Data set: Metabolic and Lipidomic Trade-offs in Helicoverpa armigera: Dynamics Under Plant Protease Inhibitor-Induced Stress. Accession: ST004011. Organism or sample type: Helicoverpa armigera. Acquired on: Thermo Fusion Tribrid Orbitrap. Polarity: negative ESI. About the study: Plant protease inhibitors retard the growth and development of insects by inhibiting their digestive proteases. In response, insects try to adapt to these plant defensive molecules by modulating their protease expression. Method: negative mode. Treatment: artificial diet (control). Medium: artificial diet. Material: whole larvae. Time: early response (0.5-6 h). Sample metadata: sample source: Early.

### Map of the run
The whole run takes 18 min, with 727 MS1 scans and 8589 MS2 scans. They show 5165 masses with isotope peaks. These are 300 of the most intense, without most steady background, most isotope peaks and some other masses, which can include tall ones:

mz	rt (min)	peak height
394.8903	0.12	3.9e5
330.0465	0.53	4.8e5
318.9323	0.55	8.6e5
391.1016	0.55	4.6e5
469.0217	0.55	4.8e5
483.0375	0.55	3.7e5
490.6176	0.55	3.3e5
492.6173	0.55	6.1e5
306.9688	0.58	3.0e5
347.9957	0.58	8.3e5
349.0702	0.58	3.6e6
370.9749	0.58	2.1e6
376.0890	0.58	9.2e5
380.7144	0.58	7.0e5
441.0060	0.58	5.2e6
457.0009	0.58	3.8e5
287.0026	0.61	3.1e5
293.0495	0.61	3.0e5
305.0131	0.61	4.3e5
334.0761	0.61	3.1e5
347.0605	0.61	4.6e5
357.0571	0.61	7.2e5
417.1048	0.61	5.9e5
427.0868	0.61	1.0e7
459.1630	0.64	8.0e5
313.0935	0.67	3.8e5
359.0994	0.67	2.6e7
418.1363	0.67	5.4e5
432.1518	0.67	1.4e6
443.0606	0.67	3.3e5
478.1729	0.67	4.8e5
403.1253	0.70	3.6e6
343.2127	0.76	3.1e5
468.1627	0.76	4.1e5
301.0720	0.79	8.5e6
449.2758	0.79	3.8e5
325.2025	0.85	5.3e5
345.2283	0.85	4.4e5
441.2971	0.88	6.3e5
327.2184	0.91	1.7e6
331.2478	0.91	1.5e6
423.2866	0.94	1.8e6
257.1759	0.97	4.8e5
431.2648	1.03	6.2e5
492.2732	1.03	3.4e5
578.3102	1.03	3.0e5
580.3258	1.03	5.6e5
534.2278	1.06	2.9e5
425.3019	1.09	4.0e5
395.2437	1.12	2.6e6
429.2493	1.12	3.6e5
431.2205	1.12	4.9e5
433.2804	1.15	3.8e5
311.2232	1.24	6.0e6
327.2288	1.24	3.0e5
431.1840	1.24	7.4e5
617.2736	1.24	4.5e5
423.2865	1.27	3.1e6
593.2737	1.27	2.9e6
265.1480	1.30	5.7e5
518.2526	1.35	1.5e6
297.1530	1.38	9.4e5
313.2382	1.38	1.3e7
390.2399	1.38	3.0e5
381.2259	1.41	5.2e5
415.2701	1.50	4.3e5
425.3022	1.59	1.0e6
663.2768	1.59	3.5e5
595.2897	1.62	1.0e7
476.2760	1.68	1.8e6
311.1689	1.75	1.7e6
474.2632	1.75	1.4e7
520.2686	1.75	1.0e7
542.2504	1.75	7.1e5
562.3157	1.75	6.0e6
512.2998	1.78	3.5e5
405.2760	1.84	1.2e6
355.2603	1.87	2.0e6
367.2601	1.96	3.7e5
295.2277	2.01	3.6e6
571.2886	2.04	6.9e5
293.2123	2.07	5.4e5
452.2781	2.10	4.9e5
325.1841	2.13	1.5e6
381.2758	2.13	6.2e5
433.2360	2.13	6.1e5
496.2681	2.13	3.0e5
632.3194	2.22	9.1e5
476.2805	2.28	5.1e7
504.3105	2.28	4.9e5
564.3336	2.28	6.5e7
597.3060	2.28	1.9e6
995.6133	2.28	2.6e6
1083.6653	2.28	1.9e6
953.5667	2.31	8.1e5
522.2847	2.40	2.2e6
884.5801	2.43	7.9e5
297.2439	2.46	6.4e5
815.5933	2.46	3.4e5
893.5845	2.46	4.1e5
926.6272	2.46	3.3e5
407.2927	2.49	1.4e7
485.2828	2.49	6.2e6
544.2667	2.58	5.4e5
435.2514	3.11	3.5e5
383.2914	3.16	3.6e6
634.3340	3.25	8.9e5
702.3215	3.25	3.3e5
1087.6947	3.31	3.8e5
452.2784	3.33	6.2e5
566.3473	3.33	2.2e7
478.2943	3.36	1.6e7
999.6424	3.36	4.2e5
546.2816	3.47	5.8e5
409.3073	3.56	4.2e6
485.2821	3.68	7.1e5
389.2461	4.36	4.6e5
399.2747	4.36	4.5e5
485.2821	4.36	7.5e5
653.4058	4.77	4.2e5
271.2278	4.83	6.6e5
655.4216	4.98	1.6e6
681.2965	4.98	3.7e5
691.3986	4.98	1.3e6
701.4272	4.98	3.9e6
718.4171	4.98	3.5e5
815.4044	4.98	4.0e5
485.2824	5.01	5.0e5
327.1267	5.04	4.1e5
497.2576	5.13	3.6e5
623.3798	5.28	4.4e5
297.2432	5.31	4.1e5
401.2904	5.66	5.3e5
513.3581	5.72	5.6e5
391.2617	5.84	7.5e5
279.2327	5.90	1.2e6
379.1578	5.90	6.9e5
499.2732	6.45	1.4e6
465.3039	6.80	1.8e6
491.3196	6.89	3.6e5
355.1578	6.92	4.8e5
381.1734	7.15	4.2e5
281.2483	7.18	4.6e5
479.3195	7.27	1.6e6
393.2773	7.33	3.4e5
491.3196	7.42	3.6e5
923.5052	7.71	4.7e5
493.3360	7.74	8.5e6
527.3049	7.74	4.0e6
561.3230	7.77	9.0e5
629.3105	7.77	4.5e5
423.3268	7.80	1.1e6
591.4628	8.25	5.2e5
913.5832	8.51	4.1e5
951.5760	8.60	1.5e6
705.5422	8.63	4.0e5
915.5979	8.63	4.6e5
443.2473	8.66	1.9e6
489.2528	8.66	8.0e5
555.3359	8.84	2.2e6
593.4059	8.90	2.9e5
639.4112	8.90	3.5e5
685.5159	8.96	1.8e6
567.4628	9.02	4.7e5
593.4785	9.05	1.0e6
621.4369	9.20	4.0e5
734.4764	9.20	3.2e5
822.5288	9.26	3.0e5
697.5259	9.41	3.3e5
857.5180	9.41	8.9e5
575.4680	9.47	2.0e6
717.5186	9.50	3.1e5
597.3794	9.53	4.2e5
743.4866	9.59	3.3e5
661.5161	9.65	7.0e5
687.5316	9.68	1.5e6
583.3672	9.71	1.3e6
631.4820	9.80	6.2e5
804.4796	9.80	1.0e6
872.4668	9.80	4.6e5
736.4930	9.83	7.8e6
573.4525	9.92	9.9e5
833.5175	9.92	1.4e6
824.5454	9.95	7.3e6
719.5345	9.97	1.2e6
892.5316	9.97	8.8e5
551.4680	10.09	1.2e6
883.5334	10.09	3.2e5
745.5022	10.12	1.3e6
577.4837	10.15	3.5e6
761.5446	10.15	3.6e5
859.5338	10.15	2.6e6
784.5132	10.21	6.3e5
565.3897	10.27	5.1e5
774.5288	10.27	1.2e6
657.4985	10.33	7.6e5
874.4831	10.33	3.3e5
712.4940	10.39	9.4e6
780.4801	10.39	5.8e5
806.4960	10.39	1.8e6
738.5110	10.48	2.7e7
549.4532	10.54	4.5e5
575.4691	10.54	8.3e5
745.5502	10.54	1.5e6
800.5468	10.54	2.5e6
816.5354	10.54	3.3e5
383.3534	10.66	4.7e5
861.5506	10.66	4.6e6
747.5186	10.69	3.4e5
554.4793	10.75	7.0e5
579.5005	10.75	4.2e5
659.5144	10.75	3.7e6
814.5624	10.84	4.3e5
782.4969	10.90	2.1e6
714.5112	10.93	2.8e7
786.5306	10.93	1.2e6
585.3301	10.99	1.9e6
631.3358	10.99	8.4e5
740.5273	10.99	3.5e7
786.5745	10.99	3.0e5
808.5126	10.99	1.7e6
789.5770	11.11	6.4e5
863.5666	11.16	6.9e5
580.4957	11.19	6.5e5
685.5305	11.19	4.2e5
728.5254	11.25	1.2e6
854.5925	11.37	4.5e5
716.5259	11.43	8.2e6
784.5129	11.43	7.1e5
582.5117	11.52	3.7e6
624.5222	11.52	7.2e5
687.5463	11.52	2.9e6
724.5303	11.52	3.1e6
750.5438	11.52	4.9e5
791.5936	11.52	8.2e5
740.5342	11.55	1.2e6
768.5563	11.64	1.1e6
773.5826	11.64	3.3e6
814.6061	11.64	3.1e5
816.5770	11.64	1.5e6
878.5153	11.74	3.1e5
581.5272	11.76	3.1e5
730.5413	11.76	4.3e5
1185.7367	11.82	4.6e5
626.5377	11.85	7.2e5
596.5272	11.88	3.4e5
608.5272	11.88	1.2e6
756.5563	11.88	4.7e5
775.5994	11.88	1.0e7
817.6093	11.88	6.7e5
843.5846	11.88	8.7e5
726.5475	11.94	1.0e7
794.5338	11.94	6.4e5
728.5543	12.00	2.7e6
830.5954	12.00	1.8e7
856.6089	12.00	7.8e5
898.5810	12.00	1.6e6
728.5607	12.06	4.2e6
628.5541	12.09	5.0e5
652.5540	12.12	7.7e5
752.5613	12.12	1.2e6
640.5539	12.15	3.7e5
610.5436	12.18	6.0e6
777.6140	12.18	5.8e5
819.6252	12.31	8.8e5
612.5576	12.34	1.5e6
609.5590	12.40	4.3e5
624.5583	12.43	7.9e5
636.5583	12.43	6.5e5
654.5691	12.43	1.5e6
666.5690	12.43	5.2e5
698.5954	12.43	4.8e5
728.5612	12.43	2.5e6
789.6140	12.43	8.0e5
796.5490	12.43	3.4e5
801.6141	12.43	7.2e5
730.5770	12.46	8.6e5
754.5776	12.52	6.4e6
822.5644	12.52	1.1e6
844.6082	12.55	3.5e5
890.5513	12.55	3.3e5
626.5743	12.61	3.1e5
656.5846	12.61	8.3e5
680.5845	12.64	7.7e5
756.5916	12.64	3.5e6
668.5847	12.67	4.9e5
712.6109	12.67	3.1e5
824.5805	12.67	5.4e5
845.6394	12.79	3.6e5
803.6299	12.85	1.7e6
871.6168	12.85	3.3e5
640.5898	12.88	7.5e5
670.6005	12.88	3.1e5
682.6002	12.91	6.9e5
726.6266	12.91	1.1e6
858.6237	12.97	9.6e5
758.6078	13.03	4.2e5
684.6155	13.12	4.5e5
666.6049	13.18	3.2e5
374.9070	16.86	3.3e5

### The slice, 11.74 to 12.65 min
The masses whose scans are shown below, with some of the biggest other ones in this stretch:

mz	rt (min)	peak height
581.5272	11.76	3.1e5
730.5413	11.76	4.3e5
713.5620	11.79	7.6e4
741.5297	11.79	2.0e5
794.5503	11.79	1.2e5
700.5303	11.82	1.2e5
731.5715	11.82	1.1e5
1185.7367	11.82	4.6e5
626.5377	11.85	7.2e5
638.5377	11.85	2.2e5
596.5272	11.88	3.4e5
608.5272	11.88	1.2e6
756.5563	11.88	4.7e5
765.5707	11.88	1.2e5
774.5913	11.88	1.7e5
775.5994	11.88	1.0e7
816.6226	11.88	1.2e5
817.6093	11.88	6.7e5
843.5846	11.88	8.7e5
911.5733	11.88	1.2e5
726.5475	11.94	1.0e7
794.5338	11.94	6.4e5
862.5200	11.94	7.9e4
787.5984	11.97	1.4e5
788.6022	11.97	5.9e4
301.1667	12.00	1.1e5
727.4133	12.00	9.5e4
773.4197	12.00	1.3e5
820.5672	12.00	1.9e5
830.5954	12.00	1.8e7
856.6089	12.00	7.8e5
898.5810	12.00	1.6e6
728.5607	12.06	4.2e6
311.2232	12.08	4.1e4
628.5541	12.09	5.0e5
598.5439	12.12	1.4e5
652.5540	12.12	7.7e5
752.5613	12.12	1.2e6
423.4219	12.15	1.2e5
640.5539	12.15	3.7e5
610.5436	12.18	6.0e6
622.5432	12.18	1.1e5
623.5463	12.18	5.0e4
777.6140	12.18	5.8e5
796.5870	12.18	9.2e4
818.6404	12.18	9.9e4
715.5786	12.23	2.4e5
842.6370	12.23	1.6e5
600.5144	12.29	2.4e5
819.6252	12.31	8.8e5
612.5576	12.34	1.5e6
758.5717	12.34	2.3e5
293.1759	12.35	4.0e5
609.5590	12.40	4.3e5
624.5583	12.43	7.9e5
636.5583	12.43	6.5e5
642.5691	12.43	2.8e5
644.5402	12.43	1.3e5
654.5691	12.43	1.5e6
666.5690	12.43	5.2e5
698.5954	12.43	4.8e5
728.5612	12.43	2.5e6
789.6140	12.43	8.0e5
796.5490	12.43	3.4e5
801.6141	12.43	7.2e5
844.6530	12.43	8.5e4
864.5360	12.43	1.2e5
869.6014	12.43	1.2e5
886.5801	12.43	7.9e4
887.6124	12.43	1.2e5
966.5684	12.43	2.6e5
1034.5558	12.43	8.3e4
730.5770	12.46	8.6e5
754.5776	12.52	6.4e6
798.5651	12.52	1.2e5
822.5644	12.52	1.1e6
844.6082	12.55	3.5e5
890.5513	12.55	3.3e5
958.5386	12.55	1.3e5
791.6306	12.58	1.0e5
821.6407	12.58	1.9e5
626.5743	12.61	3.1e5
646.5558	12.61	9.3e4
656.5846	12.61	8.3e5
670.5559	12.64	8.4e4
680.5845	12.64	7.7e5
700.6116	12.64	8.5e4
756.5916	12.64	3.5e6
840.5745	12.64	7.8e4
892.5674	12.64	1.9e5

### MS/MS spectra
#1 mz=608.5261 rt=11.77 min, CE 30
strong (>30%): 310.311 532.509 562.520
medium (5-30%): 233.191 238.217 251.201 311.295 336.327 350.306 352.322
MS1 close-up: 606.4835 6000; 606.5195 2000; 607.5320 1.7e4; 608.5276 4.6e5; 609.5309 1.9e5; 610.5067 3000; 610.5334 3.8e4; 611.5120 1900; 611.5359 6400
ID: Composition C37H70NO5-; not identified further. (p = 1.00).
Peak assignments: 233.191: C16H25O-; 238.217: C15H28NO-; 251.201: C16H27O2-; 310.311: C20H40NO-; 311.295: C20H39O2-; 336.327: C22H42NO-; 350.306: C22H40NO2-; 352.322: C22H42NO2-; 532.509: C35H66NO2- (loss of C2H4O3); 562.520: C36H68NO3- (loss of CH2O2)

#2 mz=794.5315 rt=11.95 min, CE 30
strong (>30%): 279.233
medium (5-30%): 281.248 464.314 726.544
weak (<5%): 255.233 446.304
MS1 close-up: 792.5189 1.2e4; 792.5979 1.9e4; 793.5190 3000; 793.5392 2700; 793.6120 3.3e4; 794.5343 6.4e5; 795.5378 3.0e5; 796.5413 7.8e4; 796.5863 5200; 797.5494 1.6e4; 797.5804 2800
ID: Lipid PE O-36:3 (C41H78NO7P, [M-H+HCOONa]-); chains and positions are not fixed. This ion alone may not settle the call. (p = 0.90).
Peak assignments: 255.233: C16H31O2-; 279.233: C18H31O2-; 281.248: C18H33O2-; 464.314: C23H47NO6P-

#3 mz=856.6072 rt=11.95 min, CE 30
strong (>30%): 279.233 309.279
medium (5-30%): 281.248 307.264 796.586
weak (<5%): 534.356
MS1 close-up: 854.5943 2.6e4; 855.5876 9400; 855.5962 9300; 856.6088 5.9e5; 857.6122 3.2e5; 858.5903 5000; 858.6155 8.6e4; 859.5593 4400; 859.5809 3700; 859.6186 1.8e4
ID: phosphatidylcholine; PC 18:2_20:1; C46H86NO8P; [M+HCOO]-. Chain lengths come from the fragments; sn-positions and double-bond positions are open.
Peak assignments: 279.233: C18H31O2-; 281.248: C18H33O2-; 307.264: C20H35O2-; 309.279: C20H37O2-; 534.356: C27H53NO7P-; 796.586: C45H83NO8P- (loss of C2H4O2)

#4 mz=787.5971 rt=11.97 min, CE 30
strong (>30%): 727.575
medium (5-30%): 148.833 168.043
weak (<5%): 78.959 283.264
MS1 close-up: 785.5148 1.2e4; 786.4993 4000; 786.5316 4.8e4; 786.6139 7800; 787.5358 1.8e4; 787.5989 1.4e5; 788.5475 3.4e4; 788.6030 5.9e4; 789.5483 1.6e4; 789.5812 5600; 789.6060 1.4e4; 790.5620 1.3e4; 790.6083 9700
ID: sphingomyelin; SM 37:2;O2; C42H83N2O6P; [M+HCOO]-.
Peak assignments: 168.043: C4H11NO4P-; 727.575: C41H80N2O6P- (loss of C2H4O2)

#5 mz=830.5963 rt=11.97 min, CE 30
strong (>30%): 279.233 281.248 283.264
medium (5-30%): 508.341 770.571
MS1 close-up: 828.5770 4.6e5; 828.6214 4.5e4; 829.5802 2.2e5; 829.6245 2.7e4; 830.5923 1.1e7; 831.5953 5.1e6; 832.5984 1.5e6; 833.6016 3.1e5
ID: Fragments are those of a phosphatidylcholine. Mass fits PC 36:2, C44H84NO8P, as [M+HCOO]-.
Peak assignments: 279.233: C18H31O2-; 281.248: C18H33O2-; 283.264: C18H35O2-; 508.341: C25H51NO7P-; 770.571: C43H81NO8P- (loss of C2H4O2)

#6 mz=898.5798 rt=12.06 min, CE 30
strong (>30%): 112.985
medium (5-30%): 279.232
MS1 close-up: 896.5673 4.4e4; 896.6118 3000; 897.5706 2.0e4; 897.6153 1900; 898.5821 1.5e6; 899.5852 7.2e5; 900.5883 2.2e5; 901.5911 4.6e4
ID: Comes out with scan 5, and the two masses fit one molecule, C44H84NO8P, as [M+HCOO]- there and [M+HCOO+HCOONa]- here. So this ion is probably C46H86NNaO12P-.
Peak assignments: 112.985: C2H2NaO4-; 279.232: C18H31O2-

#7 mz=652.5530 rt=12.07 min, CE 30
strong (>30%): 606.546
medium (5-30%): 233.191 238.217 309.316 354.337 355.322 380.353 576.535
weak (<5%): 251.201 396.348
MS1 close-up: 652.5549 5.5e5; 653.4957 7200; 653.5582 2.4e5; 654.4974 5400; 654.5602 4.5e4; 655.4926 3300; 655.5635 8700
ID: Composition C39H74NO6-; not identified further. (p = 1.00).
Peak assignments: 233.191: C16H25O-; 238.217: C15H28NO-; 251.201: C16H27O2-; 309.316: C21H41O-; 354.337: C22H44NO2-; 355.322: C22H43O3-; 380.353: C24H46NO2-; 576.535: C37H70NO3- (loss of C2H4O3); 606.546: C38H72NO4- (loss of CH2O2)

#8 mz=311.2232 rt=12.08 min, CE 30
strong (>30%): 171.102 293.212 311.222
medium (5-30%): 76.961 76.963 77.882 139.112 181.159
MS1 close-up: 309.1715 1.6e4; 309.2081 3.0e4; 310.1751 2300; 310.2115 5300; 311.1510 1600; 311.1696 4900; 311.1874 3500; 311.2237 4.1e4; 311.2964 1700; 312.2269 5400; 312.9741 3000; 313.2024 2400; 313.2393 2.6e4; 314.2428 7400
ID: Composition C18H31O4-; not identified further. (p = 0.98).
Peak assignments: 139.112: C9H15O-; 171.102: C9H15O3-; 181.159: C12H21O-; 293.212: C18H29O3- (loss of H2O); 311.222: precursor

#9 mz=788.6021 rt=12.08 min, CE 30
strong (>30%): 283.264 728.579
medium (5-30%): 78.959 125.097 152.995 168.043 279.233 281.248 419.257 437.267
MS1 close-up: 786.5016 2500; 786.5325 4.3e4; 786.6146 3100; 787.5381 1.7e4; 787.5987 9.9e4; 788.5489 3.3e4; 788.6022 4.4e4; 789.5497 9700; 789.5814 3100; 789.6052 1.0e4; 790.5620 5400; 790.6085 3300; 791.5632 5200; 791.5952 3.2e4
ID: Composition C43H84N2O8P-; not identified further. What was isolated is the M+1 isotope of that ion. (p = 0.94)

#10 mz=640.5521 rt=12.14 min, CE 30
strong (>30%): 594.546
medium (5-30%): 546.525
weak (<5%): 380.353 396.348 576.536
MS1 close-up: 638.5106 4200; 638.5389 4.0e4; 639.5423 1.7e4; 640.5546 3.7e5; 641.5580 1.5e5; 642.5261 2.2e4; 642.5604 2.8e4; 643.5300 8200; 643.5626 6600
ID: Composition C38H74NO6-; not identified further. (p = 0.98).
Peak assignments: 380.353: C24H46NO2-; 546.525: C36H68NO2- (loss of C2H6O4); 594.546: C37H72NO4- (loss of CH2O2)

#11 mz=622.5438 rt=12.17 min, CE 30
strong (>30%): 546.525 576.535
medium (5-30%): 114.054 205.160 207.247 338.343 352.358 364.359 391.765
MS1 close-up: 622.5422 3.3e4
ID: Likely formula C37H71NO3 ([M+HCOO]-, ion C38H72NO5-). (p = 0.94).
Peak assignments: 205.160: C14H21O-; 338.343: C22H44NO-; 352.358: C23H46NO-; 364.359: C24H46NO-; 546.525: C36H68NO2- (loss of C2H4O3); 576.535: C37H70NO3- (loss of CH2O2)

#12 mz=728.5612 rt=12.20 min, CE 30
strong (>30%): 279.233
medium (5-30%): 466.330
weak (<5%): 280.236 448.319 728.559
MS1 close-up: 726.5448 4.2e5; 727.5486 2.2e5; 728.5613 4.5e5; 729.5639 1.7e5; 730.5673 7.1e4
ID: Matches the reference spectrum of PE O-36:2: C41H80NO7P, ion [M-H]-.
Peak assignments: 279.233: C18H31O2-; 448.319: C23H47NO5P-; 466.330: C23H49NO6P-; 728.559: precursor

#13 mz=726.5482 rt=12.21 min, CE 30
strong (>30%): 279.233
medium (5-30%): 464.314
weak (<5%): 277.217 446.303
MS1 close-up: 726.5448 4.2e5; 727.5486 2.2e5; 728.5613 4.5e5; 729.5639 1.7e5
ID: This mass peaks at the same time as that of scan 2, and together they fit one molecule, C41H78NO7P, as [M-H+HCOONa]- there and [M-H]- here. So this ion is probably C41H77NO7P-.
Peak assignments: 279.233: C18H31O2-; 464.314: C23H47NO6P-

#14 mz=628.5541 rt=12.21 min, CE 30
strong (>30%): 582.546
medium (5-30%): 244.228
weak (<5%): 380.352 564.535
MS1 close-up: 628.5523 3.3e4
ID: Composition C37H74NO6-; not identified further. (p = 1.00).
Peak assignments: 244.228: C14H30NO2-; 582.546: C36H72NO4- (loss of CH2O2)

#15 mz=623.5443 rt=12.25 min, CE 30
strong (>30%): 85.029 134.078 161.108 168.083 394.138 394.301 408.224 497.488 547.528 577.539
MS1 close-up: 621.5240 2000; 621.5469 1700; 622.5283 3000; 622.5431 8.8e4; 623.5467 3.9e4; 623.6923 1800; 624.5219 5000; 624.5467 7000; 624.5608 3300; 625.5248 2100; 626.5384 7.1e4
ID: Best ion formula, uncertain: C38H72NO5-. What was isolated is the M+1 isotope of that ion.

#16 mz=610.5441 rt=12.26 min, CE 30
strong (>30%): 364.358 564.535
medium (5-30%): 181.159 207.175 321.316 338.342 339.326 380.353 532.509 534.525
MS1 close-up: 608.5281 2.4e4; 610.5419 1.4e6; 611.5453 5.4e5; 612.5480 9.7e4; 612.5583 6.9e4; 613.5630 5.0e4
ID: Composition C37H72NO5-; not identified further. (p = 1.00).
Peak assignments: 181.159: C12H21O-; 207.175: C14H23O-; 321.316: C22H41O-; 338.342: C22H44NO-; 339.326: C22H43O2-; 364.358: C24H46NO-; 380.353: C24H46NO2-; 532.509: C35H66NO2- (loss of C2H6O3); 534.525: C35H68NO2- (loss of C2H4O3); 564.535: C36H70NO3- (loss of CH2O2)

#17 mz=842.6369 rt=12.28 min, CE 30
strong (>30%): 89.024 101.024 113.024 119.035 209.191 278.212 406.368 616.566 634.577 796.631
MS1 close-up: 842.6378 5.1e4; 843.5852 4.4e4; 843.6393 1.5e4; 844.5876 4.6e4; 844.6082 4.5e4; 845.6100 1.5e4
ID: Composition C47H88NO11-; not identified further. (p = 0.98).
Peak assignments: 89.024: C3H5O3-; 101.024: C4H5O3-; 113.024: C5H5O3-; 119.035: C4H7O4-; 209.191: C14H25O-; 278.212: C17H28NO2-; 406.368: C26H48NO2-; 616.566: C40H74NO3-; 634.577: C40H76NO4-; 796.631: C46H86NO9- (loss of CH2O2)

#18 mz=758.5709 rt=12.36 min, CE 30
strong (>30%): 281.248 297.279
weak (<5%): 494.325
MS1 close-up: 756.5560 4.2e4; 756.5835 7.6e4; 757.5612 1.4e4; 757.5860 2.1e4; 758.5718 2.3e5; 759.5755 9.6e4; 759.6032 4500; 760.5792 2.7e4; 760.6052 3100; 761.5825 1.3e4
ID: Level 3: PE 18:1_19:0 | C42H82NO8P | [M-H]-. Double-bond positions are not determined.
Peak assignments: 281.248: C18H33O2-; 297.279: C19H37O2-

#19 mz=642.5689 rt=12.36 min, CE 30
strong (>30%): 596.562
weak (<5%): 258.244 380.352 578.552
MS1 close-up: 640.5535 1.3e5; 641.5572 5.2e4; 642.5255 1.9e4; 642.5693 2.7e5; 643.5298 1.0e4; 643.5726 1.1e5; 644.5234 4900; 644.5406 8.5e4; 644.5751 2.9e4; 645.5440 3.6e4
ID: Composition C38H76NO6-; not identified further. (p = 1.00).
Peak assignments: 258.244: C15H32NO2-; 596.562: C37H74NO4- (loss of CH2O2)

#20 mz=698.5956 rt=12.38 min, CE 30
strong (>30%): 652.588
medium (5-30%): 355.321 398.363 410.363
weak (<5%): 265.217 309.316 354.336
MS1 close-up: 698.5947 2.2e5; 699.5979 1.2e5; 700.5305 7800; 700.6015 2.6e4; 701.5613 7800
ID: Composition C41H80NO7-; not identified further. (p = 1.00).
Peak assignments: 309.316: C21H41O-; 354.336: C22H44NO2-; 355.321: C22H43O3-; 398.363: C24H48NO3-; 410.363: C25H48NO3-; 652.588: C40H78NO5- (loss of CH2O2)

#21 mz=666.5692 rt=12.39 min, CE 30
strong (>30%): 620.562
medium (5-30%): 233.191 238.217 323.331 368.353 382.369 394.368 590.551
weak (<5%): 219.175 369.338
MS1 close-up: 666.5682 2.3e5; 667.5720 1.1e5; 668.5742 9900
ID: Composition C40H76NO6-; not identified further. (p = 1.00).
Peak assignments: 219.175: C15H23O-; 233.191: C16H25O-; 238.217: C15H28NO-; 323.331: C22H43O-; 368.353: C23H46NO2-; 369.338: C23H45O3-; 382.369: C24H48NO2-; 394.368: C25H48NO2-; 590.551: C38H72NO3- (loss of C2H4O3); 620.562: C39H74NO4- (loss of CH2O2)

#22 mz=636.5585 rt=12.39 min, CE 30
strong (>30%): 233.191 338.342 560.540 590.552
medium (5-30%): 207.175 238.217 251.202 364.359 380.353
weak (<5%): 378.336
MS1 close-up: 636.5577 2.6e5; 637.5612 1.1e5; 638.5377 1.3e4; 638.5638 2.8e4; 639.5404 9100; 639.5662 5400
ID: Composition C39H74NO5-; not identified further. (p = 0.99).
Peak assignments: 207.175: C14H23O-; 233.191: C16H25O-; 238.217: C15H28NO-; 251.202: C16H27O2-; 338.342: C22H44NO-; 364.359: C24H46NO-; 378.336: C24H44NO2-; 380.353: C24H46NO2-; 560.540: C37H70NO2- (loss of C2H4O3); 590.552: C38H72NO3- (loss of CH2O2)

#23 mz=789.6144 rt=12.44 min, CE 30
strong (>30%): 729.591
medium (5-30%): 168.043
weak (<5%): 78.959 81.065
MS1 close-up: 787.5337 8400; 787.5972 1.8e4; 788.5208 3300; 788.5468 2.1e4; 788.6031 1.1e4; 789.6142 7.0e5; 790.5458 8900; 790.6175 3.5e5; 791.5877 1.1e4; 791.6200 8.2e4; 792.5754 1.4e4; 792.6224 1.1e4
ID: Lipid: SM 37:1;O2 (C42H85N2O6P, [M+HCOO]-).
Peak assignments: 78.959: O3P-; 168.043: C4H11NO4P-; 729.591: C41H82N2O6P- (loss of C2H4O2)

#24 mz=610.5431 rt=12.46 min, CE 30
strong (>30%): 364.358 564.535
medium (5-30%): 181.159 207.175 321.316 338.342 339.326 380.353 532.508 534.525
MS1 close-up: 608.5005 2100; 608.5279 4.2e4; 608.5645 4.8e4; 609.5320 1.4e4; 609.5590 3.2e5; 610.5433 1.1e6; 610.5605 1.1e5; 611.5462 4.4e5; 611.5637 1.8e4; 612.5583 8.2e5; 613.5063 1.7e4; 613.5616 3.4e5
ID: Composition C37H72NO5-; not identified further. (p = 1.00).
Peak assignments: 181.159: C12H21O-; 207.175: C14H23O-; 321.316: C22H41O-; 338.342: C22H44NO-; 339.326: C22H43O2-; 364.358: C24H46NO-; 380.353: C24H46NO2-; 532.508: C35H66NO2- (loss of C2H6O3); 534.525: C35H68NO2- (loss of C2H4O3); 564.535: C36H70NO3- (loss of CH2O2)

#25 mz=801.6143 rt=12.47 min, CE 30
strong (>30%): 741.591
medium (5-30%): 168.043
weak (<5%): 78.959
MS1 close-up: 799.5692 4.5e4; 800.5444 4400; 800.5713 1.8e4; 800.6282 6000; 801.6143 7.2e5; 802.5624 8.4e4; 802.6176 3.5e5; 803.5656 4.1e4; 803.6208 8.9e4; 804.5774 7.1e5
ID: Likely formula C43H85N2O6P ([M+HCOO]-, ion C44H86N2O8P-). (p = 0.99).
Peak assignments: 168.043: C4H11NO4P-; 741.591: C42H82N2O6P- (loss of C2H4O2)

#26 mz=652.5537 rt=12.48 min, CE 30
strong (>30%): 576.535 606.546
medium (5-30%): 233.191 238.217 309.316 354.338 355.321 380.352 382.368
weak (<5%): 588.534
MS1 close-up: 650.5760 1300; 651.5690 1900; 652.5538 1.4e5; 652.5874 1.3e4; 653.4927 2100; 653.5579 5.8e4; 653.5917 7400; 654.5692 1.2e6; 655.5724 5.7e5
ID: Composition C39H74NO6-; not identified further. (p = 1.00).
Peak assignments: 233.191: C16H25O-; 238.217: C15H28NO-; 309.316: C21H41O-; 354.338: C22H44NO2-; 355.321: C22H43O3-; 380.352: C24H46NO2-; 382.368: C24H48NO2-; 576.535: C37H70NO3- (loss of C2H4O3); 588.534: C38H70NO3- (loss of CH2O2 + H2O); 606.546: C38H72NO4- (loss of CH2O2)

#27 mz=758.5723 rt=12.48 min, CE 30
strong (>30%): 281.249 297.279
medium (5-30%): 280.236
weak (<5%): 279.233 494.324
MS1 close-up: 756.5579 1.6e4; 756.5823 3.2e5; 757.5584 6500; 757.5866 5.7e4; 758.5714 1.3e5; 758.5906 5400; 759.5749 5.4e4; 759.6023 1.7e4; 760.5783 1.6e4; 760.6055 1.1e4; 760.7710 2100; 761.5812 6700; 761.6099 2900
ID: Level 3: PE 18:1_19:0 | C42H82NO8P | [M-H]-. Double-bond positions are not determined.
Peak assignments: 279.233: C18H31O2-; 281.249: C18H33O2-; 297.279: C19H37O2-

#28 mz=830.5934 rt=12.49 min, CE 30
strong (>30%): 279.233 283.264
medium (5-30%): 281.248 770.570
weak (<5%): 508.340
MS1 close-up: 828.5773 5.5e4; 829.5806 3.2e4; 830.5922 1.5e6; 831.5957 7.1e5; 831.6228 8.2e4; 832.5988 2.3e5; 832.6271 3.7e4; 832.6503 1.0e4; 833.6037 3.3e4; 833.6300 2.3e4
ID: [M+HCOO]- of PC 36:2, C44H84NO8P (rule-based lipid annotation).
Peak assignments: 279.233: C18H31O2-; 281.248: C18H33O2-; 283.264: C18H35O2-; 508.340: C25H51NO7P-; 770.570: C43H81NO8P- (loss of C2H4O2)

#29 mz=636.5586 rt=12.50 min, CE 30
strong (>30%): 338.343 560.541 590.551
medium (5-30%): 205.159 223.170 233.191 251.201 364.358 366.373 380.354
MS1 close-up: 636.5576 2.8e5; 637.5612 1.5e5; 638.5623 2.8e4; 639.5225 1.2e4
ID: Composition C39H74NO5-; not identified further. (p = 0.99).
Peak assignments: 205.159: C14H21O-; 223.170: C14H23O2-; 233.191: C16H25O-; 251.201: C16H27O2-; 338.343: C22H44NO-; 364.358: C24H46NO-; 366.373: C24H48NO-; 380.354: C24H46NO2-; 560.541: C37H70NO2- (loss of C2H4O3); 590.551: C38H72NO3- (loss of CH2O2)

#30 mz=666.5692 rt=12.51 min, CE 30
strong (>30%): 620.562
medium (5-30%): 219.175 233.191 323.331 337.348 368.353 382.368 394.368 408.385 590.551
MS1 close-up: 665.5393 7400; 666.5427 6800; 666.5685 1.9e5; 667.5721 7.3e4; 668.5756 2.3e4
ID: Composition C40H76NO6-; not identified further. (p = 1.00).
Peak assignments: 219.175: C15H23O-; 233.191: C16H25O-; 323.331: C22H43O-; 337.348: C23H45O-; 368.353: C23H46NO2-; 382.368: C24H48NO2-; 394.368: C25H48NO2-; 408.385: C26H50NO2-; 590.551: C38H72NO3- (loss of C2H4O3); 620.562: C39H74NO4- (loss of CH2O2)

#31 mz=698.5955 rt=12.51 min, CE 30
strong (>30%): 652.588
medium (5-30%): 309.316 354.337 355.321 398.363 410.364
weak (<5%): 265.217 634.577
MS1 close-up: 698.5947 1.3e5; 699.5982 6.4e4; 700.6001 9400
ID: Composition C41H80NO7-; not identified further. (p = 1.00).
Peak assignments: 265.217: C17H29O2-; 309.316: C21H41O-; 354.337: C22H44NO2-; 355.321: C22H43O3-; 398.363: C24H48NO3-; 410.364: C25H48NO3-; 652.588: C40H78NO5- (loss of CH2O2)

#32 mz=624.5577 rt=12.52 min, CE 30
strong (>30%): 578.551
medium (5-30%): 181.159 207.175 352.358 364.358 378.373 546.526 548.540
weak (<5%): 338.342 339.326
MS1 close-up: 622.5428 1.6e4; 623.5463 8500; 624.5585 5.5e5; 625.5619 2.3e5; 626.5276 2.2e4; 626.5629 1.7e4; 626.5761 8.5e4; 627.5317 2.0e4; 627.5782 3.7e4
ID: Composition C38H74NO5-; not identified further. (p = 1.00). Likely class: Sphingolipids.
Peak assignments: 181.159: C12H21O-; 207.175: C14H23O-; 338.342: C22H44NO-; 339.326: C22H43O2-; 352.358: C23H46NO-; 364.358: C24H46NO-; 378.373: C25H48NO-; 546.526: C36H68NO2- (loss of C2H6O3); 548.540: C36H70NO2- (loss of C2H4O3); 578.551: C37H72NO3- (loss of CH2O2)

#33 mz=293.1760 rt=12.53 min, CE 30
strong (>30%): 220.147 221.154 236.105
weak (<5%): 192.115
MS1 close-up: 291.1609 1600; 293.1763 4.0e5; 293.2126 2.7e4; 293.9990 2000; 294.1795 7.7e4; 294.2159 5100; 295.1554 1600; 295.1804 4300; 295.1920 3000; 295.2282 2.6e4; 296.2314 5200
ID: Precursor ion composition C17H25O4-; no structure assigned.
Peak assignments: 220.147: C14H20O2-•; 221.154: C14H21O2- (loss of C3H4O2); 236.105: C13H16O4-•

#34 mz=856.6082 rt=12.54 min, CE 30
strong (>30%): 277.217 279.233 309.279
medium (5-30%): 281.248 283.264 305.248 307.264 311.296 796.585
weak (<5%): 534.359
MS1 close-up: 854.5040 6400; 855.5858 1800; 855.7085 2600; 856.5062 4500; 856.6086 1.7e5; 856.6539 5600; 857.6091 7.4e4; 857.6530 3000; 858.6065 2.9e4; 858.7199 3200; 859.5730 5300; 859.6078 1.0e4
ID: [M+HCOO]- of PC 38:3, C46H86NO8P (rule-based lipid annotation). Only the total of carbons and double bonds is known.
Peak assignments: 277.217: C18H29O2-; 279.233: C18H31O2-; 281.248: C18H33O2-; 283.264: C18H35O2-; 305.248: C20H33O2-; 307.264: C20H35O2-; 309.279: C20H37O2-; 311.296: C20H39O2-; 796.585: C45H83NO8P- (loss of C2H4O2)

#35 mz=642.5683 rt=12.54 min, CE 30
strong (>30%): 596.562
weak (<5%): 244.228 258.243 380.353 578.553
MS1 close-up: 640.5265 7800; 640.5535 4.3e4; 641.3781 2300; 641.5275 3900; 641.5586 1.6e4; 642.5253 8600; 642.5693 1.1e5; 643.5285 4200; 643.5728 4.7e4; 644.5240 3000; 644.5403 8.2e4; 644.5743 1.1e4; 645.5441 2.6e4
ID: Composition C38H76NO6-; not identified further. (p = 1.00).
Peak assignments: 244.228: C14H30NO2-; 258.243: C15H32NO2-; 578.553: C37H72NO3- (loss of CH2O2 + H2O); 596.562: C37H74NO4- (loss of CH2O2)

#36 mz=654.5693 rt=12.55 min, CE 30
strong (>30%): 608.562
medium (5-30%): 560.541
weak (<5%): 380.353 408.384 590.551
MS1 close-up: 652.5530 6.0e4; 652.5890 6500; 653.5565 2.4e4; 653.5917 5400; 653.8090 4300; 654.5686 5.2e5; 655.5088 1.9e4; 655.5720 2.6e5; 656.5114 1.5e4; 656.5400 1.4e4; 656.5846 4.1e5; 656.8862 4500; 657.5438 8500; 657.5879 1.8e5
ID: Composition C39H76NO6-; not identified further. (p = 1.00).
Peak assignments: 560.541: C37H70NO2- (loss of C2H6O4); 590.551: C38H72NO3- (loss of CH2O2 + H2O); 608.562: C38H74NO4- (loss of CH2O2)

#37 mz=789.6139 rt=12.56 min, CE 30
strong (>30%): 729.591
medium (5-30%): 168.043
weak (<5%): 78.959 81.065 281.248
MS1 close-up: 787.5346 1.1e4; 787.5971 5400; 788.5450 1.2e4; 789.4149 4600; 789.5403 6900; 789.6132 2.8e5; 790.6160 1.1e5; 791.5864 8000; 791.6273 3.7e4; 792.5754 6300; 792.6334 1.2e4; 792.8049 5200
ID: SM 37:1;O2, C42H85N2O6P, [M+HCOO]-; sphingomyelin by its class-specific fragments.
Peak assignments: 168.043: C4H11NO4P-; 729.591: C41H82N2O6P- (loss of C2H4O2)

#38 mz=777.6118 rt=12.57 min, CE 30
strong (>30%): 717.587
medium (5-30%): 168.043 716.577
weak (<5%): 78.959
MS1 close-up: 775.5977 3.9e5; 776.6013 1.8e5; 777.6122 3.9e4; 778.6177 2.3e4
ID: Level 3: SM 36:0;O2 | C41H85N2O6P | [M+HCOO]-.
Peak assignments: 168.043: C4H11NO4P-

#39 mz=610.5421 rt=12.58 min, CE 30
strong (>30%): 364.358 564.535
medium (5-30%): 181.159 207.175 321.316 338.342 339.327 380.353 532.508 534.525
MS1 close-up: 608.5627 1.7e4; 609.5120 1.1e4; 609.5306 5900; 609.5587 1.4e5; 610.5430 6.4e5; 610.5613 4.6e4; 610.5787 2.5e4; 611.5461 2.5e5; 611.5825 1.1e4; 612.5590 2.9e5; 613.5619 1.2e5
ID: Composition C37H72NO5-; not identified further. (p = 1.00).
Peak assignments: 181.159: C12H21O-; 207.175: C14H23O-; 321.316: C22H41O-; 338.342: C22H44NO-; 339.327: C22H43O2-; 364.358: C24H46NO-; 380.353: C24H46NO2-; 532.508: C35H66NO2- (loss of C2H6O3); 534.525: C35H68NO2- (loss of C2H4O3); 564.535: C36H70NO3- (loss of CH2O2)

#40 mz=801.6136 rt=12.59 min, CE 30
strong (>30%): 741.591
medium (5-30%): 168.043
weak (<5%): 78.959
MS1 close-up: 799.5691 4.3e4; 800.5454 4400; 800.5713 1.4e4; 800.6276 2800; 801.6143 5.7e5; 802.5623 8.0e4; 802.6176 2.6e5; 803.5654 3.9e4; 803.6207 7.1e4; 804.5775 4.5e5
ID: Likely formula C43H85N2O6P ([M+HCOO]-, ion C44H86N2O8P-). (p = 0.99). Likely class: Sphingolipids.
Peak assignments: 168.043: C4H11NO4P-; 741.591: C42H82N2O6P- (loss of C2H4O2)

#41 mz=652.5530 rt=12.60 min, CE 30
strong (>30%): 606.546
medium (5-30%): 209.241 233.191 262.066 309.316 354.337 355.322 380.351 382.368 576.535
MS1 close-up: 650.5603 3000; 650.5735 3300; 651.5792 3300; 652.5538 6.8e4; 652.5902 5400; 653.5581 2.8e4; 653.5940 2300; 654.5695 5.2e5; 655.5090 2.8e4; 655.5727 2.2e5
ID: Composition C39H74NO6-; not identified further. (p = 1.00).
Peak assignments: 233.191: C16H25O-; 309.316: C21H41O-; 354.337: C22H44NO2-; 355.322: C22H43O3-; 382.368: C24H48NO2-; 576.535: C37H70NO3- (loss of C2H4O3); 606.546: C38H72NO4- (loss of CH2O2)

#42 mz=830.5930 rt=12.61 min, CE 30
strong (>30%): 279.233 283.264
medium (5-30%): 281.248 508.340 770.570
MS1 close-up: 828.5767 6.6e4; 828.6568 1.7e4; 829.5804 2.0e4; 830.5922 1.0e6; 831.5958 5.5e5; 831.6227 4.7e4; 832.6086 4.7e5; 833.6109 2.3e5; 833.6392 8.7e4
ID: PC 36:2, C44H84NO8P, [M+HCOO]-; phosphatidylcholine by its class-specific fragments.
Peak assignments: 279.233: C18H31O2-; 281.248: C18H33O2-; 283.264: C18H35O2-; 508.340: C25H51NO7P-; 770.570: C43H81NO8P- (loss of C2H4O2)

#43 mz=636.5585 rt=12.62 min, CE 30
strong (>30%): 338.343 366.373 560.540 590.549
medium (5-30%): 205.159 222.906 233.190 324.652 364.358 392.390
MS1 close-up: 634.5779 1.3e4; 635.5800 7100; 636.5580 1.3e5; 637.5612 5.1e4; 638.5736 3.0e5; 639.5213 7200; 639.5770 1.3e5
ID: Composition C39H74NO5-; not identified further. (p = 0.99).
Peak assignments: 205.159: C14H21O-; 233.190: C16H25O-; 338.343: C22H44NO-; 364.358: C24H46NO-; 366.373: C24H48NO-; 392.390: C26H50NO-; 560.540: C37H70NO2- (loss of C2H4O3); 590.549: C38H72NO3- (loss of CH2O2)

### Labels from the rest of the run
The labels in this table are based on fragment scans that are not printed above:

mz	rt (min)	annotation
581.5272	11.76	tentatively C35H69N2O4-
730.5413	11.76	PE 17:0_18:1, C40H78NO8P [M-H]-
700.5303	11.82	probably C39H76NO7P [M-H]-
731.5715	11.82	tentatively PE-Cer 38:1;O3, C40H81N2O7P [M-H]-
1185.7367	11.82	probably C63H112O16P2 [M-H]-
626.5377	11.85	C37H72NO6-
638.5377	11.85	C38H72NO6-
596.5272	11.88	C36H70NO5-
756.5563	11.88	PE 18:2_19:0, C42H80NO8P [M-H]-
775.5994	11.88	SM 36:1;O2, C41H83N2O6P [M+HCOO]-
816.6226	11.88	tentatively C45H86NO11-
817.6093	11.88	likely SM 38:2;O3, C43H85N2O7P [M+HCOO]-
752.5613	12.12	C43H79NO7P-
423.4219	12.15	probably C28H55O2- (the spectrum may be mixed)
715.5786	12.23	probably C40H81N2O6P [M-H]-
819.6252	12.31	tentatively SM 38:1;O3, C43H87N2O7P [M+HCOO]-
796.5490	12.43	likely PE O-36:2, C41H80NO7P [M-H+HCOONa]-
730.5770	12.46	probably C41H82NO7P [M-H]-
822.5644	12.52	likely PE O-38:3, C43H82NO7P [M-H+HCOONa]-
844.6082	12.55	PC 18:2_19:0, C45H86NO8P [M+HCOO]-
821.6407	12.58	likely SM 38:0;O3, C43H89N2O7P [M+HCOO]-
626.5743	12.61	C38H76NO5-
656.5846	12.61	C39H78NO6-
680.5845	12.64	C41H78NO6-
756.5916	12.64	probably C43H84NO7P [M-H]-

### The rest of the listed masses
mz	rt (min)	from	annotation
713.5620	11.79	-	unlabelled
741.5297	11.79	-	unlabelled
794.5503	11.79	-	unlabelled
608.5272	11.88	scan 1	C37H70NO5-
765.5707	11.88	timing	probably [M+Cl]- of the molecule that gives 775.5994 (SM 36:1;O2)
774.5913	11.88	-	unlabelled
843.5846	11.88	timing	probably [M+HCOO+HCOONa]- of the molecule that gives 775.5994 (SM 36:1;O2)
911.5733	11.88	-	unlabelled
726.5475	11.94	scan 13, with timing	probably [M-H]- of the molecule that gives 794.5338 (likely PE O-36:3)
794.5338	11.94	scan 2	likely PE O-36:3, C41H78NO7P [M-H+HCOONa]-
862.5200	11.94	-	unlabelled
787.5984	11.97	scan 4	SM 37:2;O2, C42H83N2O6P [M+HCOO]-
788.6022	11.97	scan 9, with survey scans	probably an isotope peak of 787.5984
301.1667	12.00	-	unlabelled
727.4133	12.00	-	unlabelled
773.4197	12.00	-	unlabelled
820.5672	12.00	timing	probably [M+Cl]- of the molecule that gives 830.5954 (PC 36:2)
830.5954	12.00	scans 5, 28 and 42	PC 36:2, C44H84NO8P [M+HCOO]-
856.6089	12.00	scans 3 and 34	PC 18:2_20:1, C46H86NO8P [M+HCOO]-
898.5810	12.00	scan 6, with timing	probably [M+HCOO+HCOONa]- of the molecule that gives 830.5954 (PC 36:2)
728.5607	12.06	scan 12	putatively PE O-36:2, C41H80NO7P [M-H]-
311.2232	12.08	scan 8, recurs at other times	C18H31O4- (perhaps background, or a peak's tail)
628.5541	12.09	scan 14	C37H74NO6-
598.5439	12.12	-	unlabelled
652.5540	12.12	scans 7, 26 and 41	C39H74NO6-
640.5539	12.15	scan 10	C38H74NO6-
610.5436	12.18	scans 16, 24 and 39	C37H72NO5-
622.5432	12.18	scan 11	probably C37H71NO3 [M+HCOO]-
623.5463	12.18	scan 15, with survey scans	probably an isotope peak of 622.5432
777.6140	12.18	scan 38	SM 36:0;O2, C41H85N2O6P [M+HCOO]-
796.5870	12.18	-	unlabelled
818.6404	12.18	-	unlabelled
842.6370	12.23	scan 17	C47H88NO11-
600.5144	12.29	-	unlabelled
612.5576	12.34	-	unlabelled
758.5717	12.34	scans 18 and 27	PE 18:1_19:0, C42H82NO8P [M-H]-
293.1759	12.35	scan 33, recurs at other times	C17H25O4- (perhaps background, or a peak's tail)
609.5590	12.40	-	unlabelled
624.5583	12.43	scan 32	C38H74NO5-
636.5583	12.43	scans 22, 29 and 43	C39H74NO5-
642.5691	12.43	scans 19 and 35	C38H76NO6-
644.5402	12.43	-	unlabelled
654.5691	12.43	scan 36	C39H76NO6-
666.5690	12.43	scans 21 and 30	C40H76NO6-
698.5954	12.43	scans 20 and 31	C41H80NO7-
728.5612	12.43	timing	probably [M-H]- of the molecule that gives 796.5490 (likely PE O-36:2)
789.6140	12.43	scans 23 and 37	SM 37:1;O2, C42H85N2O6P [M+HCOO]-
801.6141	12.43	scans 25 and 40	probably C43H85N2O6P [M+HCOO]-
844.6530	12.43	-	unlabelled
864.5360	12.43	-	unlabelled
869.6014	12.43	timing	probably [M+HCOO+HCOONa]- of the molecule that gives 801.6141 (C43H85N2O6P)
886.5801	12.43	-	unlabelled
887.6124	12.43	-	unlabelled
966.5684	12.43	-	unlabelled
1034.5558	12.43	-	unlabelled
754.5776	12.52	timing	probably [M-H]- of the molecule that gives 822.5644 (likely PE O-38:3)
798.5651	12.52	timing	probably [M-H+HCOONa]- of the molecule that gives 730.5770 (C41H82NO7P)
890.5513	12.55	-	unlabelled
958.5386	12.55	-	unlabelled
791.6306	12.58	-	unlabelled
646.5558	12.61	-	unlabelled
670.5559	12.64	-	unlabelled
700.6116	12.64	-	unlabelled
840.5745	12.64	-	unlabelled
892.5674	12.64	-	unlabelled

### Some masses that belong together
- At 11.88 min, 3 masses probably come from one molecule, SM 36:1;O2 (C41H83N2O6P): 775.5994 [M+HCOO]-, 765.5707 [M+Cl]- and 843.5846 [M+HCOO+HCOONa]-.
- At 11.94 min, 2 masses probably come from one molecule, likely PE O-36:3 (C41H78NO7P): 794.5338 [M-H+HCOONa]- and 726.5475 [M-H]-.
- At 12.00 min, 3 masses probably come from one molecule, PC 36:2 (C44H84NO8P): 830.5954 [M+HCOO]-, 820.5672 [M+Cl]- and 898.5810 [M+HCOO+HCOONa]-.
- At 12.43 min, 2 masses probably come from one molecule, likely PE O-36:2 (C41H80NO7P): 796.5490 [M-H+HCOONa]- and 728.5612 [M-H]-.
- At 12.43 min, 2 masses probably come from one molecule, C43H85N2O6P: 801.6141 [M+HCOO]- and 869.6014 [M+HCOO+HCOONa]-.
- At 12.46 min, 2 masses probably come from one molecule, C41H82NO7P: 730.5770 [M-H]- and 798.5651 [M-H+HCOONa]-.
- At 12.52 min, 2 masses probably come from one molecule, likely PE O-38:3 (C43H82NO7P): 822.5644 [M-H+HCOONa]- and 754.5776 [M-H]-.